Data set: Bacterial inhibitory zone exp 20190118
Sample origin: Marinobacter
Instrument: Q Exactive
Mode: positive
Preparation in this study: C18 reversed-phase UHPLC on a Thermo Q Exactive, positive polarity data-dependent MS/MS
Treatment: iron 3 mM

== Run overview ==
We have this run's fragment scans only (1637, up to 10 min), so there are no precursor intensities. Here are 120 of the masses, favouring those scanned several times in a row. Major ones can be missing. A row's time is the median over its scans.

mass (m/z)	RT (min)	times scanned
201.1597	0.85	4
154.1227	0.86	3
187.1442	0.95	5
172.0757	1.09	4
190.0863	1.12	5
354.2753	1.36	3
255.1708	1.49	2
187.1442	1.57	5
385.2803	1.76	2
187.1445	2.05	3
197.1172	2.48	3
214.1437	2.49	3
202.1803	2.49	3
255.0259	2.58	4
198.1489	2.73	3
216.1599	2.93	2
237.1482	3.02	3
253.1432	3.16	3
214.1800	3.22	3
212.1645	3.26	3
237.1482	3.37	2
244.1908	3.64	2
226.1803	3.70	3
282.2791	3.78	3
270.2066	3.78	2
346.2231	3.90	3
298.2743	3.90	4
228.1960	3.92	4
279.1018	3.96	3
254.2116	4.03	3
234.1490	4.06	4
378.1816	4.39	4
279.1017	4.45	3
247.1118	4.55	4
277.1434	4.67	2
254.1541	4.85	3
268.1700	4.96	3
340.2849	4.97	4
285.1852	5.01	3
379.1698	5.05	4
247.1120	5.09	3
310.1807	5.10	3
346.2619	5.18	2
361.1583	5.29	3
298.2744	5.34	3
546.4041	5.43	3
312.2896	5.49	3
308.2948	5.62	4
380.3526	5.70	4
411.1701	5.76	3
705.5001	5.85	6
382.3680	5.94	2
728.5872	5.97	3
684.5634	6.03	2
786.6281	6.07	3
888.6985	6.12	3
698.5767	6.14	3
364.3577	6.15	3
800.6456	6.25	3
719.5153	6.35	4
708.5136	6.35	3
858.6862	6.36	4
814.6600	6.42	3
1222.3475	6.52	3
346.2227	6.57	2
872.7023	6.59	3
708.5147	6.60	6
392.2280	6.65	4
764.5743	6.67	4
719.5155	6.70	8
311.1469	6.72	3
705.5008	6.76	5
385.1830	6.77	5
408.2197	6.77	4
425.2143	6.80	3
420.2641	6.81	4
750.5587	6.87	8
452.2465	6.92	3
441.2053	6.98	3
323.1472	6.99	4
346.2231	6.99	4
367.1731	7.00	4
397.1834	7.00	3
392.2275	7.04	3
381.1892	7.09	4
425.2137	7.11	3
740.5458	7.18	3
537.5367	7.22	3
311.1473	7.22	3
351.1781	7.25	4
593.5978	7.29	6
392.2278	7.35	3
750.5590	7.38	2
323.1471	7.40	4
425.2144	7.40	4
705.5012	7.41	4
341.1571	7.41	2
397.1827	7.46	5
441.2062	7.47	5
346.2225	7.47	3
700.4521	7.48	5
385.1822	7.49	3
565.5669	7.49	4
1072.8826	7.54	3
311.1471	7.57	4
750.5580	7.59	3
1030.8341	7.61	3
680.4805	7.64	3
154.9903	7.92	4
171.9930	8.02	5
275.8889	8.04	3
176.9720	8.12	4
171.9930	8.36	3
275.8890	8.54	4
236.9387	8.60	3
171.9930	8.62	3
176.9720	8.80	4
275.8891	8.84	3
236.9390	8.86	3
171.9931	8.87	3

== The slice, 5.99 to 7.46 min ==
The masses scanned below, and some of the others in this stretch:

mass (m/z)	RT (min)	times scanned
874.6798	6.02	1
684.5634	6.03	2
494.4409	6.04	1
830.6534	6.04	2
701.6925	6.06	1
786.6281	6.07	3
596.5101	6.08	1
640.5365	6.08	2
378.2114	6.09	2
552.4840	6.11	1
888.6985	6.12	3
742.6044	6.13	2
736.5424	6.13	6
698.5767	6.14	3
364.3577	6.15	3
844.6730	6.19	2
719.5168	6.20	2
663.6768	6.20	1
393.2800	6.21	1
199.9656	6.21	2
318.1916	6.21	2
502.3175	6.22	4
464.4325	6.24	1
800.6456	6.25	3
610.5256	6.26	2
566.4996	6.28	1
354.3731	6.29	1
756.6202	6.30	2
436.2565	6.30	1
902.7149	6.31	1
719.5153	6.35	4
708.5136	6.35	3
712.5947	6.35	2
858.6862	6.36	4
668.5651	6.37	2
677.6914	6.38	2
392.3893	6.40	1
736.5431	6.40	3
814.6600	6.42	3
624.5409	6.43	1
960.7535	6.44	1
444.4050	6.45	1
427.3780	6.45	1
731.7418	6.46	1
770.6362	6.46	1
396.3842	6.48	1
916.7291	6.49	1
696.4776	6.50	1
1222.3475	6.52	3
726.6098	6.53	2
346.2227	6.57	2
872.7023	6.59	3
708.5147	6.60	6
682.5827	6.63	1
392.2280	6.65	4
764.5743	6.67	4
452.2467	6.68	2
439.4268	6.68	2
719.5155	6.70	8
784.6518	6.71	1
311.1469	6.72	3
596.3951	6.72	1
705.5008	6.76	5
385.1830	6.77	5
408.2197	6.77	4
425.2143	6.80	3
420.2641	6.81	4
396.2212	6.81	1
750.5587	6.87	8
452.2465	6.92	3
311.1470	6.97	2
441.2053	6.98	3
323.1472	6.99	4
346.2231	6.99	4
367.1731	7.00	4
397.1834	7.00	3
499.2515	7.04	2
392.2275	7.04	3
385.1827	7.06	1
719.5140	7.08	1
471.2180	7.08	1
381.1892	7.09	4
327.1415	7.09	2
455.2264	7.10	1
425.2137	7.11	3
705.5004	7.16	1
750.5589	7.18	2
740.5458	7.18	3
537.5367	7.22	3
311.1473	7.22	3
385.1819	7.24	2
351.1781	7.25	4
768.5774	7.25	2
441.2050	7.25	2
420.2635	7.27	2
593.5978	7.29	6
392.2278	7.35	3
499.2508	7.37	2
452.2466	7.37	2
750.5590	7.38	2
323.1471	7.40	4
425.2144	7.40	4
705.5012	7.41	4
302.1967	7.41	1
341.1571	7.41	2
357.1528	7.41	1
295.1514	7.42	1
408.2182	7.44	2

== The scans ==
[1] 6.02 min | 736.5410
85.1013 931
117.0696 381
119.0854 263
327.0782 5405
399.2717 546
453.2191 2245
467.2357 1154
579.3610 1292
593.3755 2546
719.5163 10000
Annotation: Mass differences fit NH3 to 719.5163. Small ions: 85.1013 C6H13+. Tentative formulas, best first: C48H70N3O3+ 0.36.

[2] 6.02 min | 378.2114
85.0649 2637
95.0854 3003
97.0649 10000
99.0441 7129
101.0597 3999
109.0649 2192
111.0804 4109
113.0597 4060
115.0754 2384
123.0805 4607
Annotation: The ion is C17H32NO8+.
Ranked candidates for C17H28O8 [M+NH4]+:
- C(OCC(COCC1CO1)(COCC1CO1)COCC1CO1)C1CO1 (0.25)
- other (0.75)
Peaks:
- 115.0754 C6H11O2+
- 113.0597 C6H9O2+
- 111.0804 C7H11O+
- 109.0649 C7H9O+
- 101.0597 C5H9O2+
- 99.0441 C5H7O2+
- 97.0649 C6H9O+
- 95.0854 C7H11+
- 85.0649 C5H9O+

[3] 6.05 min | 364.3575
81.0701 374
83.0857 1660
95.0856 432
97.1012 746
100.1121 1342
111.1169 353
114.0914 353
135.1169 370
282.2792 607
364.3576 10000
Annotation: The ion is C24H46NO+.
Peaks:
- 364.3576 precursor
- 282.2792 C18H36NO+ (C6H10 lost)
- 135.1169 C10H15+
- 114.0914 C6H12NO+
- 111.1169 C8H15+
- 100.1121 C6H14N+
- 97.1012 C7H13+
- 95.0856 C7H11+
- 83.0857 C6H11+
- 81.0701 C6H9+

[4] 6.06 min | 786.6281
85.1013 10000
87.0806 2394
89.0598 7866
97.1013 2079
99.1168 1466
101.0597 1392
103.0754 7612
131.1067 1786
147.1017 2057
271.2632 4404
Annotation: Likely formula C41H84O12 ([M+NH4]+, ion C41H88NO12+). Class: Organooxygen compounds.
Peaks:
- 271.2632 C17H35O2+
- 147.1017 C7H15O3+
- 131.1067 C7H15O2+
- 103.0754 C5H11O2+
- 101.0597 C5H9O2+
- 99.1168 C7H15+
- 97.1013 C7H13+
- 87.0806 C5H11O+
- 85.1013 C6H13+

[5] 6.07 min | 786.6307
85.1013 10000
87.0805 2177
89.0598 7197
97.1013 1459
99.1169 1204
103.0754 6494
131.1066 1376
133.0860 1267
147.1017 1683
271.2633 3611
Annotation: Likely formula C41H84O12 ([M+NH4]+, ion C41H88NO12+). Class: Organooxygen compounds.
Peaks:
- 271.2633 C17H35O2+
- 147.1017 C7H15O3+
- 131.1066 C7H15O2+
- 103.0754 C5H11O2+
- 99.1169 C7H15+
- 97.1013 C7H13+
- 87.0805 C5H11O+
- 85.1013 C6H13+

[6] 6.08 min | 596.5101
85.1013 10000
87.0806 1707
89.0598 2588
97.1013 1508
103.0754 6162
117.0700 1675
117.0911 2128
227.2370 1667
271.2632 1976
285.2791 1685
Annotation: Likely formula C32H66O8 ([M+NH4]+, ion C32H70NO8+). Class: Organooxygen compounds.
Peaks:
- 285.2791 C18H37O2+
- 271.2632 C17H35O2+
- 227.2370 C15H31O+
- 117.0911 C6H13O2+
- 117.0700 C9H9+
- 103.0754 C5H11O2+
- 97.1013 C7H13+
- 87.0806 C5H11O+
- 85.1013 C6H13+

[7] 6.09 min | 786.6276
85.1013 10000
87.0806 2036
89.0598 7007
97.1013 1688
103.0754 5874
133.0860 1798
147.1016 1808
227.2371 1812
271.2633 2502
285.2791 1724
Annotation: Likely formula C41H84O12 ([M+NH4]+, ion C41H88NO12+). Class: Organooxygen compounds.
Peaks:
- 285.2791 C18H37O2+
- 271.2633 C17H35O2+
- 227.2371 C15H31O+
- 147.1016 C7H15O3+
- 103.0754 C5H11O2+
- 97.1013 C7H13+
- 87.0806 C5H11O+
- 85.1013 C6H13+

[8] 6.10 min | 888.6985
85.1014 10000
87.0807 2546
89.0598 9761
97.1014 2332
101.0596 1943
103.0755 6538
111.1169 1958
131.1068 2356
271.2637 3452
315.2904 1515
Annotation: Likely formula C46H94O14 ([M+NH4]+, ion C46H98NO14+).
Peaks:
- 315.2904 C19H39O3+
- 271.2637 C17H35O2+
- 131.1068 C7H15O2+
- 111.1169 C8H15+
- 103.0755 C5H11O2+
- 101.0596 C5H9O2+
- 97.1014 C7H13+
- 89.0598 C4H9O2+
- 87.0807 C5H11O+
- 85.1014 C6H13+

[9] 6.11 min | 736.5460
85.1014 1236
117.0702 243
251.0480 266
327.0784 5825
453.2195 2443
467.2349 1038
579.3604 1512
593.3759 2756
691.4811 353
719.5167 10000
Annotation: Small ions: 85.1014 C6H13+. Tentative formulas, best first: C39H75N3NaO8+ 0.11.

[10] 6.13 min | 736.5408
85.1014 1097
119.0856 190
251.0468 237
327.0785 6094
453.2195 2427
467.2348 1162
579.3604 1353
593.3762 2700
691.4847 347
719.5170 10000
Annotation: Mass differences fit NH3 to 719.5170. Tentative formulas, best first: C48H70N3O3+ 0.52. If C48H70N3O3+: assigned ions: 719.5170 C48H67N2O3+, 593.3762 C39H49N2O3+, 579.3604 C38H47N2O3+, 467.2348 C30H31N2O3+, 453.2195 C29H29N2O3+, 85.1014 C6H13+.

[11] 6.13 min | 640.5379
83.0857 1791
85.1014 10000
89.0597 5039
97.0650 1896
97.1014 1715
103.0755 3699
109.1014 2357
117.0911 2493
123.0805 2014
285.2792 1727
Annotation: Likely formula C34H70O9 ([M+NH4]+, ion C34H74NO9+). Class: Organooxygen compounds. A better scan would help confirm this.
Ranked candidates for C34H70O9 [M+NH4]+:
- CCCCCCCCCCCCOCC(C)OCC(C)OCC(C)OCC(C)OCC(C)OCC(C)OCCOCCO (0.43)
- other (0.57)
Peaks:
- 285.2792 C18H37O2+
- 117.0911 C6H13O2+
- 109.1014 C8H13+
- 103.0755 C5H11O2+
- 97.1014 C7H13+
- 97.0650 C6H9O+
- 85.1014 C6H13+
- 83.0857 C6H11+

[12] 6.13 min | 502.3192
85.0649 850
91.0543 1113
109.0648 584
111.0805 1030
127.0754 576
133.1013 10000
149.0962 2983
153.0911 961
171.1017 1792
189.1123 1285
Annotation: The ion is C29H44NO6+. Class: Benzene and substituted derivatives.
Peaks:
- 189.1123 C9H17O4+
- 171.1017 C9H15O3+
- 153.0911 C9H13O2+
- 149.0962 C10H13O+
- 133.1013 C10H13+
- 127.0754 C7H11O2+
- 111.0805 C7H11O+
- 109.0648 C7H9O+
- 91.0543 C7H7+
- 85.0649 C5H9O+

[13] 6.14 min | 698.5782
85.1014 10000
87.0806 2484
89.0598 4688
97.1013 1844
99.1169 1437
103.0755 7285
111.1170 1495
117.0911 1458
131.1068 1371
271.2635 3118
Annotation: Ion formula probably C37H80NO10+.
Ranked candidates for C37H76O10 [M+NH4]+:
- CCCCCCCCCCCCOCC(C)OCC(C)OCC(C)OCC(C)OCC(C)OCC(C)OCC(C)OCCOCCO (in silico) (0.06)
- CCCCCCCCCCCCCOCC(C)OCC(C)OCC(C)OCC(C)OCC(C)OCC(C)OCCOCCOCCO (0.05)
- CCCCCCCCCCCCCCOCC(C)OCC(C)OCC(C)OCC(C)OCC(C)OCCOCCOCCOCCO (0.05)
- other (0.84)
Peaks:
- 271.2635 C17H35O2+
- 131.1068 C7H15O2+
- 117.0911 C6H13O2+
- 111.1170 C8H15+
- 103.0755 C5H11O2+
- 99.1169 C7H15+
- 97.1013 C7H13+
- 87.0806 C5H11O+
- 85.1014 C6H13+

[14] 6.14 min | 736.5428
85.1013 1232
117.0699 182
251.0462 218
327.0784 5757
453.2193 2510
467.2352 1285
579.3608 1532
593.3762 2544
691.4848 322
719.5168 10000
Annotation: Ion formula probably C46H75NO4P+. This ion alone may not settle the call.
Peaks:
- 719.5168 C46H72O4P+ (NH3 lost)
- 593.3762 C37H54O4P+
- 579.3608 C36H52O4P+
- 467.2352 C28H36O4P+
- 453.2193 C27H34O4P+
- 327.0784 C18H16O4P+
- 85.1013 C6H13+

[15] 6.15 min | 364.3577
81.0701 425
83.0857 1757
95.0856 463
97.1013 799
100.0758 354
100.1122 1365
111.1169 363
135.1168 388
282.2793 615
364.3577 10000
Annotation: Likely formula C24H45NO ([M+H]+, ion C24H46NO+).
Peaks:
- 364.3577 precursor
- 282.2793 C18H36NO+ (C6H10 lost)
- 135.1168 C10H15+
- 111.1169 C8H15+
- 100.1122 C6H14N+
- 100.0758 C5H10NO+
- 97.1013 C7H13+
- 95.0856 C7H11+
- 83.0857 C6H11+
- 81.0701 C6H9+

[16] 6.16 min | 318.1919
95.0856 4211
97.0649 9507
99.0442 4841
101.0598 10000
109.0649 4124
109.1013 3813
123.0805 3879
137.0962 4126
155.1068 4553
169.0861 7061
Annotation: Likely formula C15H24O6 ([M+NH4]+, ion C15H28NO6+).
Peaks:
- 169.0861 C9H13O3+
- 155.1068 C9H15O2+
- 137.0962 C9H13O+
- 109.1013 C8H13+
- 109.0649 C7H9O+
- 101.0598 C5H9O2+
- 99.0442 C5H7O2+
- 97.0649 C6H9O+
- 95.0856 C7H11+

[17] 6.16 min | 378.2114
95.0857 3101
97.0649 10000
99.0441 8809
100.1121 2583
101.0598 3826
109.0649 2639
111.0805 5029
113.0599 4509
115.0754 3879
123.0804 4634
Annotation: The ion is C17H32NO8+.
Peaks:
- 115.0754 C6H11O2+
- 113.0599 C6H9O2+
- 111.0805 C7H11O+
- 109.0649 C7H9O+
- 101.0598 C5H9O2+
- 99.0441 C5H7O2+
- 97.0649 C6H9O+
- 95.0857 C7H11+

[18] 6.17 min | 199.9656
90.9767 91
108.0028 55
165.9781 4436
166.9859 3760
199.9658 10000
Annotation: Likely formula C7H5NS3 ([M+H]+, ion C7H6NS3+).
Ranked candidates for C7H5NS3 [M+H]+:
- 2-(disulfanyl)-1,3-benzothiazole, SSc1nc2ccccc2s1 (0.31)
- other (0.69)
Peaks:
- 199.9658 precursor
- 166.9859 C7H5NS2+•
- 165.9781 C7H4NS2+ (H2S lost)

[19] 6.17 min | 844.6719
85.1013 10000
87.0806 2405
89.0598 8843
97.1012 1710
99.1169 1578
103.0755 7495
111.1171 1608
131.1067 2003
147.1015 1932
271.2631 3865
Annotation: Likely formula C44H90O13 ([M+NH4]+, ion C44H94NO13+). Class: Organooxygen compounds.
Peaks:
- 271.2631 C17H35O2+
- 147.1015 C7H15O3+
- 131.1067 C7H15O2+
- 111.1171 C8H15+
- 103.0755 C5H11O2+
- 99.1169 C7H15+
- 97.1012 C7H13+
- 87.0806 C5H11O+
- 85.1013 C6H13+

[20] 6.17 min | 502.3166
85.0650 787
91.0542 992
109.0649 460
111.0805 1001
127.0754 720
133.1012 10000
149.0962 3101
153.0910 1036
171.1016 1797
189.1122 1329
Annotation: C29H40O6, [M+NH4]+: CCCc1ccc(C2OC(C(O)CO)C3OC(c4ccc(CCC)cc4)OC(CCC)C3O2)cc1 or an isomer (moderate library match). Belongs to Benzenoids > Benzene and substituted derivatives.
Peaks:
- 189.1122 C9H17O4+
- 171.1016 C9H15O3+
- 153.0910 C9H13O2+
- 149.0962 C10H13O+
- 133.1012 C10H13+
- 109.0649 C7H9O+
- 91.0542 C7H7+
- 85.0650 C5H9O+

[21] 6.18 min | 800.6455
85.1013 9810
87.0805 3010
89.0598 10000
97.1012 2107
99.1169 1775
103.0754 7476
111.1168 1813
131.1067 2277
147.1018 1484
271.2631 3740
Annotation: Likely formula C42H86O12 ([M+NH4]+, ion C42H90NO12+). Class: Organooxygen compounds.
Peaks:
- 271.2631 C17H35O2+
- 147.1018 C7H15O3+
- 131.1067 C7H15O2+
- 111.1168 C8H15+
- 103.0754 C5H11O2+
- 99.1169 C7H15+
- 97.1012 C7H13+
- 87.0805 C5H11O+
- 85.1013 C6H13+

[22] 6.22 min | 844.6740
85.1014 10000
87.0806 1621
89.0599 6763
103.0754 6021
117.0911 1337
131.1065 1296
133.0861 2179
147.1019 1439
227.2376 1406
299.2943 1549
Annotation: Likely formula C44H90O13 ([M+NH4]+, ion C44H94NO13+). Class: Organooxygen compounds.
Peaks:
- 299.2943 C19H39O2+
- 227.2376 C15H31O+
- 147.1019 C7H15O3+
- 131.1065 C7H15O2+
- 117.0911 C6H13O2+
- 103.0754 C5H11O2+
- 87.0806 C5H11O+
- 85.1014 C6H13+

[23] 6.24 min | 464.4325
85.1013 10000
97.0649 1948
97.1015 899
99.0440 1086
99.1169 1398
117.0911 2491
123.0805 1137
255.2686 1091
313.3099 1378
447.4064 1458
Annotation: Likely formula C26H54O5 ([M+NH4]+, ion C26H58NO5+). Class: Organooxygen compounds.
Ranked candidates for C26H54O5 [M+NH4]+:
- CCCCCCCCCCCCCCOCC(C)OCC(C)OCC(C)OCC(C)O (in silico) (0.19)
- other (0.81)
Peaks:
- 447.4064 C26H55O5+ (NH3 lost)
- 255.2686 C17H35O+
- 117.0911 C6H13O2+
- 99.1169 C7H15+
- 99.0440 C5H7O2+
- 97.1015 C7H13+
- 97.0649 C6H9O+
- 85.1013 C6H13+

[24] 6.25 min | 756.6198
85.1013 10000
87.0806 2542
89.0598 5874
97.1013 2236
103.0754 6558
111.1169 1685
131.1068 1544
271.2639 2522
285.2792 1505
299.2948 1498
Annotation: [M+NH4]+ of C40H82O11; a weak lead is CCCCCCCCCCCCCCOCC(C)OCC(C)OCC(C)OCC(C)OCC(C)OCC(C)OCCOCCOCCOCCO or something close to it. Class: Organooxygen compounds.
Ranked candidates for C40H82O11 [M+NH4]+:
- CCCCCCCCCCCCCCOCC(C)OCC(C)OCC(C)OCC(C)OCC(C)OCC(C)OCCOCCOCCOCCO (0.18)
- other (0.82)
Peaks:
- 299.2948 C19H39O2+
- 285.2792 C18H37O2+
- 271.2639 C17H35O2+
- 131.1068 C7H15O2+
- 111.1169 C8H15+
- 103.0754 C5H11O2+
- 97.1013 C7H13+
- 87.0806 C5H11O+
- 85.1013 C6H13+

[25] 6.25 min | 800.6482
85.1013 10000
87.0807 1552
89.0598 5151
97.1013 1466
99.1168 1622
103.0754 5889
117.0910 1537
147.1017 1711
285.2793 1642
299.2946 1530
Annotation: Likely formula C42H86O12 ([M+NH4]+, ion C42H90NO12+). Class: Organooxygen compounds.
Peaks:
- 299.2946 C19H39O2+
- 285.2793 C18H37O2+
- 147.1017 C7H15O3+
- 117.0910 C6H13O2+
- 103.0754 C5H11O2+
- 99.1168 C7H15+
- 97.1013 C7H13+
- 87.0807 C5H11O+
- 85.1013 C6H13+

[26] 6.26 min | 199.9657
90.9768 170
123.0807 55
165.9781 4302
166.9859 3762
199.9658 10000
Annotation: Likely formula C7H5NS3 ([M+H]+, ion C7H6NS3+).
Ranked candidates for C7H5NS3 [M+H]+:
- 2-(disulfanyl)-1,3-benzothiazole, SSc1nc2ccccc2s1 (0.31)
- other (0.69)
Peaks:
- 199.9658 precursor
- 166.9859 C7H5NS2+•
- 165.9781 C7H4NS2+ (H2S lost)

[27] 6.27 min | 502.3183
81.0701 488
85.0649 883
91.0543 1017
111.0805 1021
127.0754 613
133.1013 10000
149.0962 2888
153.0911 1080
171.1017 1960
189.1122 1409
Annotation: C29H40O6, [M+NH4]+: CCCc1ccc(C2OC(C(O)CO)C3OC(c4ccc(CCC)cc4)OC(CCC)C3O2)cc1 or an isomer (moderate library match). Belongs to Benzenoids > Benzene and substituted derivatives.
Peaks:
- 189.1122 C9H17O4+
- 171.1017 C9H15O3+
- 153.0911 C9H13O2+
- 149.0962 C10H13O+
- 133.1013 C10H13+
- 91.0543 C7H7+
- 85.0649 C5H9O+

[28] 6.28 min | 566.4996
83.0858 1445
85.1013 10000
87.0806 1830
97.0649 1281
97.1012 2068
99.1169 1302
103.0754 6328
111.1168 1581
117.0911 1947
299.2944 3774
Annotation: Likely formula C31H64O7 ([M+NH4]+, ion C31H68NO7+). Class: Organooxygen compounds.
Peaks:
- 299.2944 C19H39O2+
- 117.0911 C6H13O2+
- 111.1168 C8H15+
- 103.0754 C5H11O2+
- 99.1169 C7H15+
- 97.1012 C7H13+
- 97.0649 C6H9O+
- 87.0806 C5H11O+
- 85.1013 C6H13+
- 83.0858 C6H11+

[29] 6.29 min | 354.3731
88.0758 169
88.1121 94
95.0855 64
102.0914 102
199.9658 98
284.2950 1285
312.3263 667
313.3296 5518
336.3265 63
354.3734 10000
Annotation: Ion formula probably C23H48NO+.

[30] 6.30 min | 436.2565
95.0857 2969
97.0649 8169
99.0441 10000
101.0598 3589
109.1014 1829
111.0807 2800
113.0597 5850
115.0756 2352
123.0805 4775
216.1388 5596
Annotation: Ion formula probably C20H38NO9+.
Peaks:
- 216.1388 C14H18NO+
- 115.0756 C6H11O2+
- 113.0597 C6H9O2+
- 111.0807 C7H11O+
- 109.1014 C8H13+
- 101.0598 C5H9O2+
- 99.0441 C5H7O2+
- 97.0649 C6H9O+
- 95.0857 C7H11+

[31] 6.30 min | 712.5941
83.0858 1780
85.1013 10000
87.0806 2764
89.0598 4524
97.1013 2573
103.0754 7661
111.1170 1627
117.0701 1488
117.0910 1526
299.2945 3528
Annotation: Ion formula probably C38H82NO10+.
Ranked candidates for C38H78O10 [M+NH4]+:
- CCCCCCCCCCCCCCOCC(C)OCC(C)OCC(C)OCC(C)OCC(C)OCC(C)OCCOCCOCCO (0.17)
- other (0.83)
Peaks:
- 299.2945 C19H39O2+
- 117.0910 C6H13O2+
- 117.0701 C9H9+
- 111.1170 C8H15+
- 103.0754 C5H11O2+
- 97.1013 C7H13+
- 87.0806 C5H11O+
- 85.1013 C6H13+
- 83.0858 C6H11+

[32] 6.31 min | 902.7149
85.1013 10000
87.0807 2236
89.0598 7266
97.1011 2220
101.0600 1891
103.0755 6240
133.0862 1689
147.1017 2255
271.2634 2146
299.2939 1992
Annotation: Small ions: 133.0862 C6H13O3+, 103.0755 C5H11O2+, 101.0600 C5H9O2+, 97.1011 C7H13+, 89.0598 C4H9O2+, 87.0807 C5H11O+, 85.1013 C6H13+.

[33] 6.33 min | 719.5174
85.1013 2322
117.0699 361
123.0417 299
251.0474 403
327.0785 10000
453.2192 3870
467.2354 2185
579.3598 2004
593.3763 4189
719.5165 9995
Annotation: Likely formula C46H71O4P ([M+H]+, ion C46H72O4P+).
Peaks:
- 719.5165 precursor
- 593.3763 C37H54O4P+
- 579.3598 C36H52O4P+
- 467.2354 C28H36O4P+
- 453.2192 C27H34O4P+
- 327.0785 C18H16O4P+
- 251.0474 C12H12O4P+
- 85.1013 C6H13+

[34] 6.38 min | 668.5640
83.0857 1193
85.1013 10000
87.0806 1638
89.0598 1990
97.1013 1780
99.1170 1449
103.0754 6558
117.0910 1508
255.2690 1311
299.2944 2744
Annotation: Likely formula C36H74O9 ([M+NH4]+, ion C36H78NO9+).
Ranked candidates for C36H74O9 [M+NH4]+:
- CCCCCCCCCCCCCCOCC(C)OCC(C)OCC(C)OCC(C)OCC(C)OCC(C)OCCOCCO (0.27)
- CCCCCCCCCCCCCCCOCC(C)OCC(C)OCC(C)OCC(C)OCC(C)OCCOCCOCCO (0.05)
- other (0.68)
Peaks:
- 299.2944 C19H39O2+
- 255.2690 C17H35O+
- 117.0910 C6H13O2+
- 103.0754 C5H11O2+
- 99.1170 C7H15+
- 97.1013 C7H13+
- 87.0806 C5H11O+
- 85.1013 C6H13+
- 83.0857 C6H11+

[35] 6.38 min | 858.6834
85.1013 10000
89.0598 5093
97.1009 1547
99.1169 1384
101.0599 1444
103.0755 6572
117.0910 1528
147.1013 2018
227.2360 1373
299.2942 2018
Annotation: Likely formula C45H92O13 ([M+NH4]+, ion C45H96NO13+).
Peaks:
- 299.2942 C19H39O2+
- 227.2360 C15H31O+
- 147.1013 C7H15O3+
- 117.0910 C6H13O2+
- 103.0755 C5H11O2+
- 101.0599 C5H9O2+
- 99.1169 C7H15+
- 97.1009 C7H13+
- 85.1013 C6H13+

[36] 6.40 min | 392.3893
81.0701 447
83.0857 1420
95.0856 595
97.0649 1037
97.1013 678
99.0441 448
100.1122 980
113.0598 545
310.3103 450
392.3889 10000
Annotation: Tentative formulas, best first: C26H50NO+ 0.52. The first would be C26H49NO as [M+H]+. If C26H50NO+: peaks explained: 310.3103 C20H40NO+, 100.1122 C6H14N+, 97.1013 C7H13+, 97.0649 C6H9O+, 95.0856 C7H11+, 83.0857 C6H11+, 81.0701 C6H9+.

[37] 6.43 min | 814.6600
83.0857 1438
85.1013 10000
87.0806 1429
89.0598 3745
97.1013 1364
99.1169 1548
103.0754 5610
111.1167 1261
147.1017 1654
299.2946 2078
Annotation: Likely formula C43H88O12 ([M+NH4]+, ion C43H92NO12+). Class: Organooxygen compounds.
Peaks:
- 299.2946 C19H39O2+
- 147.1017 C7H15O3+
- 111.1167 C8H15+
- 103.0754 C5H11O2+
- 99.1169 C7H15+
- 97.1013 C7H13+
- 87.0806 C5H11O+
- 85.1013 C6H13+
- 83.0857 C6H11+

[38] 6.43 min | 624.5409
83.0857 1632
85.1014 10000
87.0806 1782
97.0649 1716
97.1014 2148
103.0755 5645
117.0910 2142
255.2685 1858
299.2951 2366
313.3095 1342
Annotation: [M+NH4]+ of C34H70O8; a weak lead is CCCCCCCCCCCCCCCOCC(C)OCC(C)OCC(C)OCC(C)OCC(C)OCCOCCO or something close to it. Class: Organooxygen compounds.
Peaks:
- 313.3095 C20H41O2+
- 299.2951 C19H39O2+
- 255.2685 C17H35O+
- 117.0910 C6H13O2+
- 103.0755 C5H11O2+
- 97.1014 C7H13+
- 97.0649 C6H9O+
- 87.0806 C5H11O+
- 85.1014 C6H13+
- 83.0857 C6H11+

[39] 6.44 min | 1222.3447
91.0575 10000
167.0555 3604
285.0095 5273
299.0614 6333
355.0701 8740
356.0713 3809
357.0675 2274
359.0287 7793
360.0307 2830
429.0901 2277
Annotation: Likely siloxane background ion.

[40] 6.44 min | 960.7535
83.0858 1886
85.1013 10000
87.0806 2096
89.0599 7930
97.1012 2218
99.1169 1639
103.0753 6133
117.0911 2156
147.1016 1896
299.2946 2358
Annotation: Small ions: 99.1169 C7H15+, 97.1012 C7H13+, 89.0599 C4H9O2+, 87.0806 C5H11O+, 85.1013 C6H13+, 83.0858 C6H11+.

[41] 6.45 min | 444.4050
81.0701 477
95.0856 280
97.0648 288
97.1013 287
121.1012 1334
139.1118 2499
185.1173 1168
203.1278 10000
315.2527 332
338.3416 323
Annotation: Likely formula C26H50O4 ([M+NH4]+, ion C26H54NO4+). Class: Fatty Acyls.
Ranked candidates for C26H50O4 [M+NH4]+:
- Dioctyl sebacate, CCCCCCCCOC(=O)CCCCCCCCC(=O)OCCCCCCCC (0.27)
- dioctan-3-yl decanedioate, CCCCCC(CC)OC(=O)CCCCCCCCC(=O)OC(CC)CCCCC (0.06)
- 10-O-octan-3-yl 1-O-octyl decanedioate, CCCCCCCCOC(=O)CCCCCCCCC(=O)OC(CC)CCCCC (0.05)
- bis (2ethylhexyl) sebacate, CCCCC(CC)COC(=O)CCCCCCCCC(=O)OCC(CC)CCCC (0.05)
- dioctan-2-yl decanedioate, CCCCCCC(C)OC(=O)CCCCCCCCC(=O)OC(C)CCCCCC (0.04)
- other (0.53)
Peaks:
- 203.1278 C10H19O4+
- 185.1173 C10H17O3+
- 139.1118 C9H15O+
- 121.1012 C9H13+
- 81.0701 C6H9+

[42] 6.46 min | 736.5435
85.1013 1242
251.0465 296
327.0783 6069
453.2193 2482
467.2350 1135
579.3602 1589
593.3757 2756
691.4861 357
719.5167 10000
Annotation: Ion formula probably C46H75NO4P+. This ion alone may not settle the call.
Peaks:
- 719.5167 C46H72O4P+ (NH3 lost)
- 593.3757 C37H54O4P+
- 579.3602 C36H52O4P+
- 467.2350 C28H36O4P+
- 453.2193 C27H34O4P+
- 327.0783 C18H16O4P+
- 85.1013 C6H13+

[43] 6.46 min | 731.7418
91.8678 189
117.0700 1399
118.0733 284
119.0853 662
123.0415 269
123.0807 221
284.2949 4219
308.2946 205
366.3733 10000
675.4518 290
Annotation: The ion at 366.3733 would be the monomer if this is a proton-bound dimer. Small ions: 119.0853 C9H11+, 117.0700 C9H9+. Tentative formulas, best first: C48H95N2O2+ 0.14.

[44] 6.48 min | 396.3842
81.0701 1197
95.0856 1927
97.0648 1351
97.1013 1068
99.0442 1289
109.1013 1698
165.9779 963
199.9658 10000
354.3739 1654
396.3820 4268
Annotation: Mass differences fit C2H2O to 354.3739. Small ions: 109.1013 C8H13+, 99.0442 C5H7O2+, 97.1013 C7H13+, 95.0856 C7H11+, 81.0701 C6H9+.

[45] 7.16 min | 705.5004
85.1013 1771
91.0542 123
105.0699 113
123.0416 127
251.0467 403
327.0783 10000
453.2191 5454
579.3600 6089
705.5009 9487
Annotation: Ion formula probably C45H70O4P+. Class: Organic phosphoric acids and derivatives.
Ranked candidates for C45H69O4P [M+H]+:
- tris(2-nonylphenyl) phosphate, CCCCCCCCCc1ccccc1OP(=O)(Oc1ccccc1CCCCCCCCC)Oc1ccccc1CCCCCCCCC (0.09)
- tris[2-(7-methyloctyl)phenyl] phosphate, CC(C)CCCCCCc1ccccc1OP(=O)(Oc1ccccc1CCCCCCC(C)C)Oc1ccccc1CCCCCCC(C)C (0.07)
- tris(4-nonylphenyl) phosphate, CCCCCCCCCc1ccc(OP(=O)(Oc2ccc(CCCCCCCCC)cc2)Oc2ccc(CCCCCCCCC)cc2)cc1 (0.07)
- CCCCCCC(C)(C)c1ccc(OP(=O)(Oc2ccc(C(C)(C)CCCCCC)cc2)Oc2ccc(C(C)(C)CCCCCC)cc2)cc1 (in silico) (0.04)
- other (0.73)
Peaks:
- 705.5009 precursor
- 579.3600 C36H52O4P+
- 453.2191 C27H34O4P+
- 327.0783 C18H16O4P+
- 251.0467 C12H12O4P+
- 85.1013 C6H13+

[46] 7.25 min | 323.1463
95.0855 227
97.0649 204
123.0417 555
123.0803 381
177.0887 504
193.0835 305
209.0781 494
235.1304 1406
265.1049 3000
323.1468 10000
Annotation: Likely formula C15H24O6 ([M+Na]+, ion C15H24NaO6+).
Peaks:
- 323.1468 precursor
- 265.1049 C12H18NaO5+ (C3H6O lost)
- 235.1304 C12H20NaO3+ (C3H4O3 lost)
- 209.0781 C9H14NaO4+
- 193.0835 C9H14NaO3+
- 177.0887 C9H14NaO2+
- 123.0417 C5H8NaO2+
- 97.0649 C6H9O+
- 95.0855 C7H11+

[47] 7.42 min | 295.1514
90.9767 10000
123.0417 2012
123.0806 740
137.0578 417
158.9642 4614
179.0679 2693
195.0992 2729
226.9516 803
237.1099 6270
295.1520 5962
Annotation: Ion formula probably C14H24NaO5+.

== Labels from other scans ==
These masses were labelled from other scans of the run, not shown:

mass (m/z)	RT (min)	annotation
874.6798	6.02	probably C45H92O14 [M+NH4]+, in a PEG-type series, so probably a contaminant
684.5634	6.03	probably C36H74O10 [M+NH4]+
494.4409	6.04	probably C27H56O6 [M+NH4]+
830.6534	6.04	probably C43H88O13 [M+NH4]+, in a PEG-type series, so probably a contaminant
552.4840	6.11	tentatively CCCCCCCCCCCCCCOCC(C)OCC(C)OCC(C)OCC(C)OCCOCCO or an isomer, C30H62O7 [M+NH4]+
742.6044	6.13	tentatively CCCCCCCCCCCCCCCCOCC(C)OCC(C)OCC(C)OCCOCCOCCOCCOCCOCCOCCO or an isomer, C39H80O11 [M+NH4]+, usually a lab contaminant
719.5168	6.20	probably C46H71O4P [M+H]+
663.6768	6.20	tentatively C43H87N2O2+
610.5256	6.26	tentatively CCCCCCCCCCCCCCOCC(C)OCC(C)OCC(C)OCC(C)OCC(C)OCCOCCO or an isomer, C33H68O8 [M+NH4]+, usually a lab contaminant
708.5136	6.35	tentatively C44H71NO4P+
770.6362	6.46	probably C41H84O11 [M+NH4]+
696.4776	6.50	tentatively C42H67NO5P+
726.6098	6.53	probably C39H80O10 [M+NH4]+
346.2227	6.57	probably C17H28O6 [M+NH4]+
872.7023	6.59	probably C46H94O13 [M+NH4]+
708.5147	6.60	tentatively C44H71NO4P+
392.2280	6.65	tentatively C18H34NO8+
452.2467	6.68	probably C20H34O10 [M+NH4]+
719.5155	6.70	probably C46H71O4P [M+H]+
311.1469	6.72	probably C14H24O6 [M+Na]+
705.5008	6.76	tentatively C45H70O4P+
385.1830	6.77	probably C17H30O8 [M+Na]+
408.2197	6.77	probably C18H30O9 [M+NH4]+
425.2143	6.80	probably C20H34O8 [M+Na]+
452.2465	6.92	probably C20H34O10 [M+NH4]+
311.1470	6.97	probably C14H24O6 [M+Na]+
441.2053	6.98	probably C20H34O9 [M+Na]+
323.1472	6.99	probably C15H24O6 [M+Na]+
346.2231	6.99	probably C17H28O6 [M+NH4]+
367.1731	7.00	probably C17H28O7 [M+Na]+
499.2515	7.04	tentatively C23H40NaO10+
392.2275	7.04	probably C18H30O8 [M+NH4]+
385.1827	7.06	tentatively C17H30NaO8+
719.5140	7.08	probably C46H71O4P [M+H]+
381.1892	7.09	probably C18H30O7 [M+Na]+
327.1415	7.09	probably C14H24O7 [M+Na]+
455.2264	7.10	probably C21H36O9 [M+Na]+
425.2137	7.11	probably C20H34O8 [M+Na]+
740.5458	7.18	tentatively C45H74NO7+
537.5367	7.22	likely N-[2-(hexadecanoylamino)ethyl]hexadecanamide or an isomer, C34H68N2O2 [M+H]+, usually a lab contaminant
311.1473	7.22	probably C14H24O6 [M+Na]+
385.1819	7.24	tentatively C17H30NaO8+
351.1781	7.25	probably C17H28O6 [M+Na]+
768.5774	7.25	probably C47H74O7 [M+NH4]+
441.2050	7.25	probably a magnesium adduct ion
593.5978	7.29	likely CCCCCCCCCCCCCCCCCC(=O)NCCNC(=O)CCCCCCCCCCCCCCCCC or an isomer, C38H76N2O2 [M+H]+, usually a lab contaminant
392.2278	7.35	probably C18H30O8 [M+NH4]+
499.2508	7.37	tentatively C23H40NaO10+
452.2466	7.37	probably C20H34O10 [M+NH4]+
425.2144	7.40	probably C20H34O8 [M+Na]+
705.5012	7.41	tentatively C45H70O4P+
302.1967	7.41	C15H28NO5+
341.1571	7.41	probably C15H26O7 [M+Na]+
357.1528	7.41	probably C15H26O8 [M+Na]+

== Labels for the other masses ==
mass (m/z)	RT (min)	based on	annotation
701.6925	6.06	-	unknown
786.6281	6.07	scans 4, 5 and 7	probably C41H84O12 [M+NH4]+, in a PEG-type series, so probably a contaminant
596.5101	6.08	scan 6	probably C32H66O8 [M+NH4]+
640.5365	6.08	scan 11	probably C34H70O9 [M+NH4]+
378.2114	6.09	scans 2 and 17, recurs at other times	C17H32NO8+ (perhaps background, or a peak's tail)
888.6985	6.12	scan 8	probably C46H94O14 [M+NH4]+
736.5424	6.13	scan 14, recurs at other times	tentatively C46H75NO4P+ (perhaps background, or a peak's tail)
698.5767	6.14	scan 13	tentatively C37H80NO10+, in a PEG-type series, so probably a contaminant
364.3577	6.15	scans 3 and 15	probably C24H45NO [M+H]+
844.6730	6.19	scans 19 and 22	probably C44H90O13 [M+NH4]+
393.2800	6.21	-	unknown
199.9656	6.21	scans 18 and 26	probably C7H5NS3 [M+H]+
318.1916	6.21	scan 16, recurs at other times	probably C15H24O6 [M+NH4]+ (perhaps background, or a peak's tail)
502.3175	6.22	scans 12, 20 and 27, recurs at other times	tentatively CCCc1ccc(C2OC(C(O)CO)C3OC(c4ccc(CCC)cc4)OC(CCC)C3O2)cc1 or an isomer, C29H40O6 [M+NH4]+ (perhaps background, or a peak's tail)
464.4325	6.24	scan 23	probably C26H54O5 [M+NH4]+
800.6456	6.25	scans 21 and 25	probably C42H86O12 [M+NH4]+
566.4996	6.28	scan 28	probably C31H64O7 [M+NH4]+, in a PEG-type series, so probably a contaminant
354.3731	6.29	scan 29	tentatively C23H48NO+
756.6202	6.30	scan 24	tentatively CCCCCCCCCCCCCCOCC(C)OCC(C)OCC(C)OCC(C)OCC(C)OCC(C)OCCOCCOCCOCCO or an isomer, C40H82O11 [M+NH4]+, usually a lab contaminant
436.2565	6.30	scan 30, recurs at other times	tentatively C20H38NO9+ (perhaps background, or a peak's tail)
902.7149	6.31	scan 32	unknown
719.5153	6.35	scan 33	probably C46H71O4P [M+H]+
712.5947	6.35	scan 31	tentatively C38H82NO10+
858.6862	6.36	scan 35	probably C45H92O13 [M+NH4]+
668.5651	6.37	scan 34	probably C36H74O9 [M+NH4]+
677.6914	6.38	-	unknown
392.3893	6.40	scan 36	unknown
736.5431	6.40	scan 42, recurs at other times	tentatively C46H75NO4P+ (perhaps background, or a peak's tail)
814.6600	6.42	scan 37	probably C43H88O12 [M+NH4]+
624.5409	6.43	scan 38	tentatively CCCCCCCCCCCCCCCOCC(C)OCC(C)OCC(C)OCC(C)OCC(C)OCCOCCO or an isomer, C34H70O8 [M+NH4]+, usually a lab contaminant
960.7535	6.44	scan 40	unknown
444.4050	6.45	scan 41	probably C26H50O4 [M+NH4]+
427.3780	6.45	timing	probably [M+H]+ of the molecule that gives 444.4050 (C26H50O4)
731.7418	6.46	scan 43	unknown
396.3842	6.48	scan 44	unknown
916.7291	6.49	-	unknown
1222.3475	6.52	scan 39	probably a siloxane background ion
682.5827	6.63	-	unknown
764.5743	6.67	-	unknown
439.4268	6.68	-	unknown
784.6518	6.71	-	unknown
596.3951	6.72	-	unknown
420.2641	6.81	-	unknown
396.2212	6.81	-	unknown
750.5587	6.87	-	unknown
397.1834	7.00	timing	probably [M+Na]+ of the molecule that gives 392.2275 (C18H30O8)
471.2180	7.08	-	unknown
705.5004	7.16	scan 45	tentatively C45H70O4P+
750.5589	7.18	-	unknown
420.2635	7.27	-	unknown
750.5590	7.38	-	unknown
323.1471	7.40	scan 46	probably C15H24O6 [M+Na]+
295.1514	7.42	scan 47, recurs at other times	tentatively C14H24NaO5+ (perhaps background, or a peak's tail)
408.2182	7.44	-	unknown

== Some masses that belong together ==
- At 6.45 min, 2 masses probably come from one molecule, C26H50O4: 444.4050 [M+NH4]+ and 427.3780 [M+H]+.
- At 7.04 min, 2 masses probably come from one molecule, C18H30O8: 392.2275 [M+NH4]+ and 397.1834 [M+Na]+.